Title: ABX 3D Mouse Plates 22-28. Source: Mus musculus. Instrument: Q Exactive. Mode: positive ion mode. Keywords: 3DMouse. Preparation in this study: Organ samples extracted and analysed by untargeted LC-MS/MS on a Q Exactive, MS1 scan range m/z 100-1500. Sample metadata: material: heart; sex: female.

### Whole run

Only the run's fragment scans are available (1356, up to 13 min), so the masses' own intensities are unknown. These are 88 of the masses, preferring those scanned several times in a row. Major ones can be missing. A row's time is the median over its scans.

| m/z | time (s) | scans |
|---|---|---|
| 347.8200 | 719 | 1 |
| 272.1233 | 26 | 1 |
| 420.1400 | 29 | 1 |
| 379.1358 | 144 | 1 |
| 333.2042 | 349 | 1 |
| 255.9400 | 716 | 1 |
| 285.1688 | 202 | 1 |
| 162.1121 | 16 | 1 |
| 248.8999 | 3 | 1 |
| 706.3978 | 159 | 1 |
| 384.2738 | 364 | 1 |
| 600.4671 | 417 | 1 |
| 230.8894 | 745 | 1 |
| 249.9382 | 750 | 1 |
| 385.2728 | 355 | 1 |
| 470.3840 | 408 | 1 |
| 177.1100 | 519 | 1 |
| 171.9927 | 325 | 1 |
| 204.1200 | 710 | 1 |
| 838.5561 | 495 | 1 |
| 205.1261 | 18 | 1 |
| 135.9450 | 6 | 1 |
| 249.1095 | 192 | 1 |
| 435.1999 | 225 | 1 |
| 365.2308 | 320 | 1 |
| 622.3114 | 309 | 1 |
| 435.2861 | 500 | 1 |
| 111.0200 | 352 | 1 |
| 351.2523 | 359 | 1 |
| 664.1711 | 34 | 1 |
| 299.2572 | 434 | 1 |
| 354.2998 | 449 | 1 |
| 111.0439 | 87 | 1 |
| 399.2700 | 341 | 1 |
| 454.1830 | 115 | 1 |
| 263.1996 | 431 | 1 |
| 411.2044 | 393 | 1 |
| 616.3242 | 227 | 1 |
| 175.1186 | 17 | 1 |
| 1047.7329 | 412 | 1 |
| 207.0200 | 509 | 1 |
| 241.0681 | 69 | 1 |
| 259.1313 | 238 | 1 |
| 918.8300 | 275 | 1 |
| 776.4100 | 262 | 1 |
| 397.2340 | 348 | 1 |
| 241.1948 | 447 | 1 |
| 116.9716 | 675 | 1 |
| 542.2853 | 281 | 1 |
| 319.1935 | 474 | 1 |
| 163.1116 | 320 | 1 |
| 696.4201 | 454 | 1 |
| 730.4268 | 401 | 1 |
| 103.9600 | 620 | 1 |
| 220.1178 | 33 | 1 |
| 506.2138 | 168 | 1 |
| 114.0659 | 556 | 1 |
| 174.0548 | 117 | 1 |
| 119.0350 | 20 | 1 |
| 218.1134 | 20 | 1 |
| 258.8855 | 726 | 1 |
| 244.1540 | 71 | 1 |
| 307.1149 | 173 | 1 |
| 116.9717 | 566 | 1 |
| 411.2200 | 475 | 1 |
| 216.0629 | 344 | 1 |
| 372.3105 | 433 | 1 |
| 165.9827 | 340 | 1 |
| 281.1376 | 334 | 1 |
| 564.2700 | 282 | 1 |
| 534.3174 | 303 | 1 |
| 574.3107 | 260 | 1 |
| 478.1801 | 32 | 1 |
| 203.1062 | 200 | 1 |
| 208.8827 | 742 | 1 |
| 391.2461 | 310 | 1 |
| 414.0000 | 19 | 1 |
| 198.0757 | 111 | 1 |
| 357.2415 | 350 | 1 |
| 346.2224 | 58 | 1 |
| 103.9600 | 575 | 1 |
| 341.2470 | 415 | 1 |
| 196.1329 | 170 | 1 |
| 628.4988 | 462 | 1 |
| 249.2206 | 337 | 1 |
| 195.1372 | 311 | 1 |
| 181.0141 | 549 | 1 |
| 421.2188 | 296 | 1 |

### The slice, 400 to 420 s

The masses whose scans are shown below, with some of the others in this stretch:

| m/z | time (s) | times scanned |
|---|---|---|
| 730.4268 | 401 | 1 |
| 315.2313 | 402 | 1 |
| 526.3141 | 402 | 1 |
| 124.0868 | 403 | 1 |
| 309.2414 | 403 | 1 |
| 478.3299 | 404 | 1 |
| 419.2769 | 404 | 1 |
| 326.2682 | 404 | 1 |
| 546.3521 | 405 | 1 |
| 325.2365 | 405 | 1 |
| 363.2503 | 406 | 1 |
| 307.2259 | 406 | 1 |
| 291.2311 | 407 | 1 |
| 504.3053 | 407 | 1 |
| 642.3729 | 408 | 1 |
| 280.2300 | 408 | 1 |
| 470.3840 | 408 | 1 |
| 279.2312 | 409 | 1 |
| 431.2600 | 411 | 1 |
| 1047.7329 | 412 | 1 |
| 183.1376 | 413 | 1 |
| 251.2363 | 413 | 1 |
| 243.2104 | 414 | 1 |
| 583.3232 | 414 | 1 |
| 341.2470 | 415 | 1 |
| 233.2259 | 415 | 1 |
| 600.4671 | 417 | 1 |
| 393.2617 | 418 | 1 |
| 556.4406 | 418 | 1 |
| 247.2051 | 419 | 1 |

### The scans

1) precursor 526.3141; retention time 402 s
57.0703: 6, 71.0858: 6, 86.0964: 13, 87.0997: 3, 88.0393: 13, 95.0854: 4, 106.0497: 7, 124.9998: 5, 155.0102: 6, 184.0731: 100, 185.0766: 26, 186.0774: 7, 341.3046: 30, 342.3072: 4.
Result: Tentatively the lipid LPS 18:0 (C24H48NO9P, [M+H]+).
Annotated peaks: 57.0703 C4H9+ | 71.0858 C5H11+ | 86.0964 C5H12N+ | 88.0393 C3H6NO2+ | 95.0854 C7H11+ | 106.0497 C3H8NO3+ | 124.9998 C2H6O4P+ | 155.0102 C3H8O5P+ | 184.0731 C5H15NO4P+ | 341.3046 C21H41O3+ loss of C3H8NO6P

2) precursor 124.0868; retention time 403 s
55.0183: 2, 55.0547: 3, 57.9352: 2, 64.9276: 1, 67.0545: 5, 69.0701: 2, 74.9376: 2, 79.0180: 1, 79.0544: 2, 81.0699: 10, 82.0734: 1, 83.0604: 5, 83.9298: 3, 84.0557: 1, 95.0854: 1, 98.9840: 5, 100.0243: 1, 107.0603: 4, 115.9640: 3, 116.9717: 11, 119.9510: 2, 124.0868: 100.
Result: The ion is C6H10N3+.

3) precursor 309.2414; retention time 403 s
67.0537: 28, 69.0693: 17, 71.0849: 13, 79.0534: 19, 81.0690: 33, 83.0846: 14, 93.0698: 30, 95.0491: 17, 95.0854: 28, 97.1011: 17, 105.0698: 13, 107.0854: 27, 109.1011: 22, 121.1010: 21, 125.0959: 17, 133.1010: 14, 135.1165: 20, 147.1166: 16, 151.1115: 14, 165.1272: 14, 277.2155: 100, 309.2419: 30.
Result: Tentatively the lipid FA 18:3;O methyl ester (C19H32O3, [M+H]+).
Annotated peaks: 67.0537 C5H7+ | 69.0693 C5H9+ | 71.0849 C5H11+ | 79.0534 C6H7+ | 81.0690 C6H9+ | 83.0846 C6H11+ | 93.0698 C7H9+ | 95.0491 C6H7O+ | 95.0854 C7H11+ | 97.1011 C7H13+ | 105.0698 C8H9+ | 107.0854 C8H11+ | 109.1011 C8H13+ | 121.1010 C9H13+ loss of C10H20O3 | 125.0959 C8H13O+ loss of C11H20O2 | 133.1010 C10H13+ loss of C9H20O3 | 135.1165 C10H15+ loss of C9H18O3 | 147.1166 C11H15+ loss of C8H18O3 | 151.1115 C10H15O+ loss of C9H18O2 | 165.1272 C11H17O+ loss of C8H16O2 | 277.2155 C18H29O2+ loss of CH4O | 309.2419 precursor

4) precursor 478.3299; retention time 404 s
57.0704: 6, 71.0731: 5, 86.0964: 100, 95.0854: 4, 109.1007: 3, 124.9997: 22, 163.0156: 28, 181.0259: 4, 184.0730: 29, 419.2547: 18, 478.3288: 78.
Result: Likely the lipid LPC 16:0 (C24H50NO7P, [M+H-H2O]+).
Annotated peaks: 57.0704 C4H9+ | 86.0964 C5H12N+ | 124.9997 C2H6O4P+ | 163.0156 C5H8O4P+ | 181.0259 C5H10O5P+ | 184.0730 C5H15NO4P+ | 419.2547 C21H40O6P+ loss of C3H9N | 478.3288 precursor

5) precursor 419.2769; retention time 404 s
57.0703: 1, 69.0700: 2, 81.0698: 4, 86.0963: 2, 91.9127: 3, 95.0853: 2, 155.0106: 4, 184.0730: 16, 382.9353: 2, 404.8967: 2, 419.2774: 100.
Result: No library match. No formula scored well. Fragments with one fitting formula: 95.0853 C7H11+, 86.0963 C5H12N+, 81.0698 C6H9+, 69.0700 C5H9+, 57.0703 C4H9+.

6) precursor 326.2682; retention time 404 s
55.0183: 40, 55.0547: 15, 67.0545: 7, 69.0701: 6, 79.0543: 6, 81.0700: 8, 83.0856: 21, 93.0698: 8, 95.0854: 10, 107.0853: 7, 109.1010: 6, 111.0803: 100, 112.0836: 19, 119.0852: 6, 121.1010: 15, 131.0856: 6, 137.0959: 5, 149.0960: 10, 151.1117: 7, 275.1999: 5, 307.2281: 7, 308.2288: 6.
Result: Elutes with scan 3, and the two masses fit one molecule, C19H32O3, as [M+H]+ there and [M+NH4]+ here. The ion is then C19H36NO3+.
Annotated peaks: 55.0183 C3H3O+ | 55.0547 C4H7+ | 67.0545 C5H7+ | 69.0701 C5H9+ | 79.0543 C6H7+ | 81.0700 C6H9+ | 83.0856 C6H11+ | 93.0698 C7H9+ | 95.0854 C7H11+ | 107.0853 C8H11+ | 109.1010 C8H13+ | 111.0803 C7H11O+ | 119.0852 C9H11+ | 121.1010 C9H13+ | 131.0856 C10H11+ | 137.0959 C9H13O+ loss of C10H23NO2 | 149.0960 C10H13O+ | 151.1117 C10H15O+ loss of C9H21NO2

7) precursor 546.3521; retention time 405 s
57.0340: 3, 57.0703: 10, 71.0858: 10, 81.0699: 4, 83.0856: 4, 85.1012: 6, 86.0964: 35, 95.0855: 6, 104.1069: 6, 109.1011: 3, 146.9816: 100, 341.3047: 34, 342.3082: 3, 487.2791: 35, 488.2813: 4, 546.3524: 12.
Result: Likely formula C26H54NO7P ([M+Na]+, ion C26H54NNaO7P+). Class: Glycerophospholipids.
Annotated peaks: 57.0703 C4H9+ | 71.0858 C5H11+ | 81.0699 C6H9+ | 85.1012 C6H13+ | 86.0964 C5H12N+ | 95.0855 C7H11+ | 104.1069 C5H14NO+ | 146.9816 C2H5NaO4P+ | 341.3047 C21H41O3+ | 487.2791 C23H45NaO7P+ loss of C3H9N | 546.3524 precursor

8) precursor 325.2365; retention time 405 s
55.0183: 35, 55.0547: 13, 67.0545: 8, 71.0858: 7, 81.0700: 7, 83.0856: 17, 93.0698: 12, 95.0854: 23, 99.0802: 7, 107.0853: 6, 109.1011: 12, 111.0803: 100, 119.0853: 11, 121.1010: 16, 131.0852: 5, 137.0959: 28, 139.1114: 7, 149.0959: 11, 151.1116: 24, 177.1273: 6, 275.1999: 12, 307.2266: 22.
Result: Tentatively the lipid FA 18:3;O2 methyl ester (C19H32O4, [M+H]+).
Annotated peaks: 55.0183 C3H3O+ | 55.0547 C4H7+ | 67.0545 C5H7+ | 71.0858 C5H11+ | 81.0700 C6H9+ | 83.0856 C6H11+ | 93.0698 C7H9+ | 95.0854 C7H11+ | 99.0802 C6H11O+ | 107.0853 C8H11+ | 109.1011 C8H13+ | 111.0803 C7H11O+ | 119.0853 C9H11+ | 121.1010 C9H13+ | 131.0852 C10H11+ | 137.0959 C9H13O+ loss of C10H20O3 | 139.1114 C9H15O+ loss of C10H18O3 | 149.0959 C10H13O+ loss of C9H20O3 | 151.1116 C10H15O+ loss of C9H18O3 | 177.1273 C12H17O+ loss of C7H16O3 | 275.1999 C18H27O2+ | 307.2266 C19H31O3+ loss of H2O

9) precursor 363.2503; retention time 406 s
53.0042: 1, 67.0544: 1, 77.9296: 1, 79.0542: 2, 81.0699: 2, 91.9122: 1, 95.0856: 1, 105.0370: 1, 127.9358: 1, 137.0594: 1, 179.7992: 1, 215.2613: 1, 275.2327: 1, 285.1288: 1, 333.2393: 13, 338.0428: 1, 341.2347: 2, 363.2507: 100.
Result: Best ion formula, uncertain: C20H36NaO4+.
Annotated peaks: 67.0544 C5H7+ | 79.0542 C6H7+ | 81.0699 C6H9+ | 95.0856 C7H11+ | 137.0594 C8H9O2+ | 333.2393 C19H34NaO3+ loss of CH2O | 363.2507 precursor

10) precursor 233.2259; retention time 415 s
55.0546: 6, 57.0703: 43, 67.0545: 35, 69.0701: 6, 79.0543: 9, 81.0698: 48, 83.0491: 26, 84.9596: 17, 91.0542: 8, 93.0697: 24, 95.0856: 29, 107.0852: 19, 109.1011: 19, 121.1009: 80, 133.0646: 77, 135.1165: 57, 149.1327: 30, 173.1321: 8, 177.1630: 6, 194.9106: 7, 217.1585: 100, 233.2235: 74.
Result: The ion is C17H29+.
Candidates for C17H30O [M+H-H2O]+, with the chance of each: 0.28 heptadeca-7,9,12-trien-6-ol, CCCCC=CCC=CC=CC(O)CCCCC | 0.11 heptadeca-9,11,14-trien-8-ol, CCC=CCC=CC=CC(O)CCCCCCC | 0.04 CCCCCCCC=CCC=CC=CC(O)CC (in silico) | 0.57 not listed
Annotated peaks: 55.0546 C4H7+ loss of C13H22 | 57.0703 C4H9+ loss of C13H20 | 67.0545 C5H7+ loss of C12H22 | 69.0701 C5H9+ loss of C12H20 | 79.0543 C6H7+ loss of C11H22 | 81.0698 C6H9+ loss of C11H20 | 91.0542 C7H7+ loss of C10H22 | 93.0697 C7H9+ loss of C10H20 | 95.0856 C7H11+ loss of C10H18 | 107.0852 C8H11+ loss of C9H18 | 109.1011 C8H13+ loss of C9H16 | 121.1009 C9H13+ loss of C8H16 | 135.1165 C10H15+ loss of C7H14 | 149.1327 C11H17+ loss of C6H12 | 177.1630 C13H21+ loss of C4H8 | 233.2235 precursor

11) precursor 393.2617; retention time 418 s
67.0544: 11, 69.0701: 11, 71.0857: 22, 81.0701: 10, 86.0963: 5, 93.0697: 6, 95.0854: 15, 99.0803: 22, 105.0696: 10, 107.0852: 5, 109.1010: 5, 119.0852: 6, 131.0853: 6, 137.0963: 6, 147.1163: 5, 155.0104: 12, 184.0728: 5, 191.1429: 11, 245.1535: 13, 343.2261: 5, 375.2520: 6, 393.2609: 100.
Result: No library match. No formula scored well. Losses from the precursor: H2O to 375.2520. Fragments with one fitting formula: 147.1163 C11H15+, 137.0963 C9H13O+, 131.0853 C10H11+, 119.0852 C9H11+, 109.1010 C8H13+, 107.0852 C8H11+, 105.0696 C8H9+, 99.0803 C6H11O+, 95.0854 C7H11+, 93.0697 C7H9+, 86.0963 C5H12N+, 81.0701 C6H9+, 71.0857 C5H11+, 69.0701 C5H9+, 67.0544 C5H7+.

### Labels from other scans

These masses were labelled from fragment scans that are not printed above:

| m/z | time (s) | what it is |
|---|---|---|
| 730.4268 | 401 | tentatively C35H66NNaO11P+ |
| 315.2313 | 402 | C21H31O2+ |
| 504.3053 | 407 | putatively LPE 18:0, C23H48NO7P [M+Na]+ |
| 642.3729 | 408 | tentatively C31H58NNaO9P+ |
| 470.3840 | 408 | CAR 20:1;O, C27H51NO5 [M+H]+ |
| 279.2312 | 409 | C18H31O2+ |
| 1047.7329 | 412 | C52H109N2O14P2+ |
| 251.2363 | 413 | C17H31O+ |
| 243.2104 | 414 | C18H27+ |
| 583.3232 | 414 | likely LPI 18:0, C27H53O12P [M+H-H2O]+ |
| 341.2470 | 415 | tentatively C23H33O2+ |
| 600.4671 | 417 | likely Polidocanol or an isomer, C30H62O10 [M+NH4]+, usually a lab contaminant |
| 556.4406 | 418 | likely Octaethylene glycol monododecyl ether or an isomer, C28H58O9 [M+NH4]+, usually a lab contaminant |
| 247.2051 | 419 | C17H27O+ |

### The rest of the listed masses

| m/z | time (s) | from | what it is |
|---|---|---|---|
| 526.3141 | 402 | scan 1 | tentatively LPS 18:0, C24H48NO9P [M+H]+ |
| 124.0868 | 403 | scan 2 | probably C6H10N3+ |
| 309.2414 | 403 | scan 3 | tentatively FA 18:3;O methyl ester, C19H32O3 [M+H]+ |
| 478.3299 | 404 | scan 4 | likely LPC 16:0, C24H50NO7P [M+H-H2O]+ |
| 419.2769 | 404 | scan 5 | unknown |
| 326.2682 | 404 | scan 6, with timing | probably [M+NH4]+ of the molecule that gives 309.2414 (tentatively FA 18:3;O methyl ester) |
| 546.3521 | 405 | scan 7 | probably C26H54NO7P [M+Na]+ |
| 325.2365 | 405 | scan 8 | tentatively FA 18:3;O2 methyl ester, C19H32O4 [M+H]+ |
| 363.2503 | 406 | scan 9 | tentatively C20H36NaO4+ |
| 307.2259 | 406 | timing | probably [M+H-H2O]+ of the molecule that gives 325.2365 (tentatively FA 18:3;O2 methyl ester) |
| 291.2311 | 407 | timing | probably [M+H-H2O]+ of the molecule that gives 309.2414 (tentatively FA 18:3;O methyl ester) |
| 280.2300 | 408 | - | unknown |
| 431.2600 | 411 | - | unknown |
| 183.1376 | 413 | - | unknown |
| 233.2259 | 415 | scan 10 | C17H29+ |
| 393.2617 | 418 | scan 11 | unknown |

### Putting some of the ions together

- At 403 s, 3 masses probably come from one molecule, tentatively FA 18:3;O methyl ester (C19H32O3): 309.2414 [M+H]+, 326.2682 [M+NH4]+ and 291.2311 [M+H-H2O]+.
- At 405 s, 2 masses probably come from one molecule, tentatively FA 18:3;O2 methyl ester (C19H32O4): 325.2365 [M+H]+ and 307.2259 [M+H-H2O]+.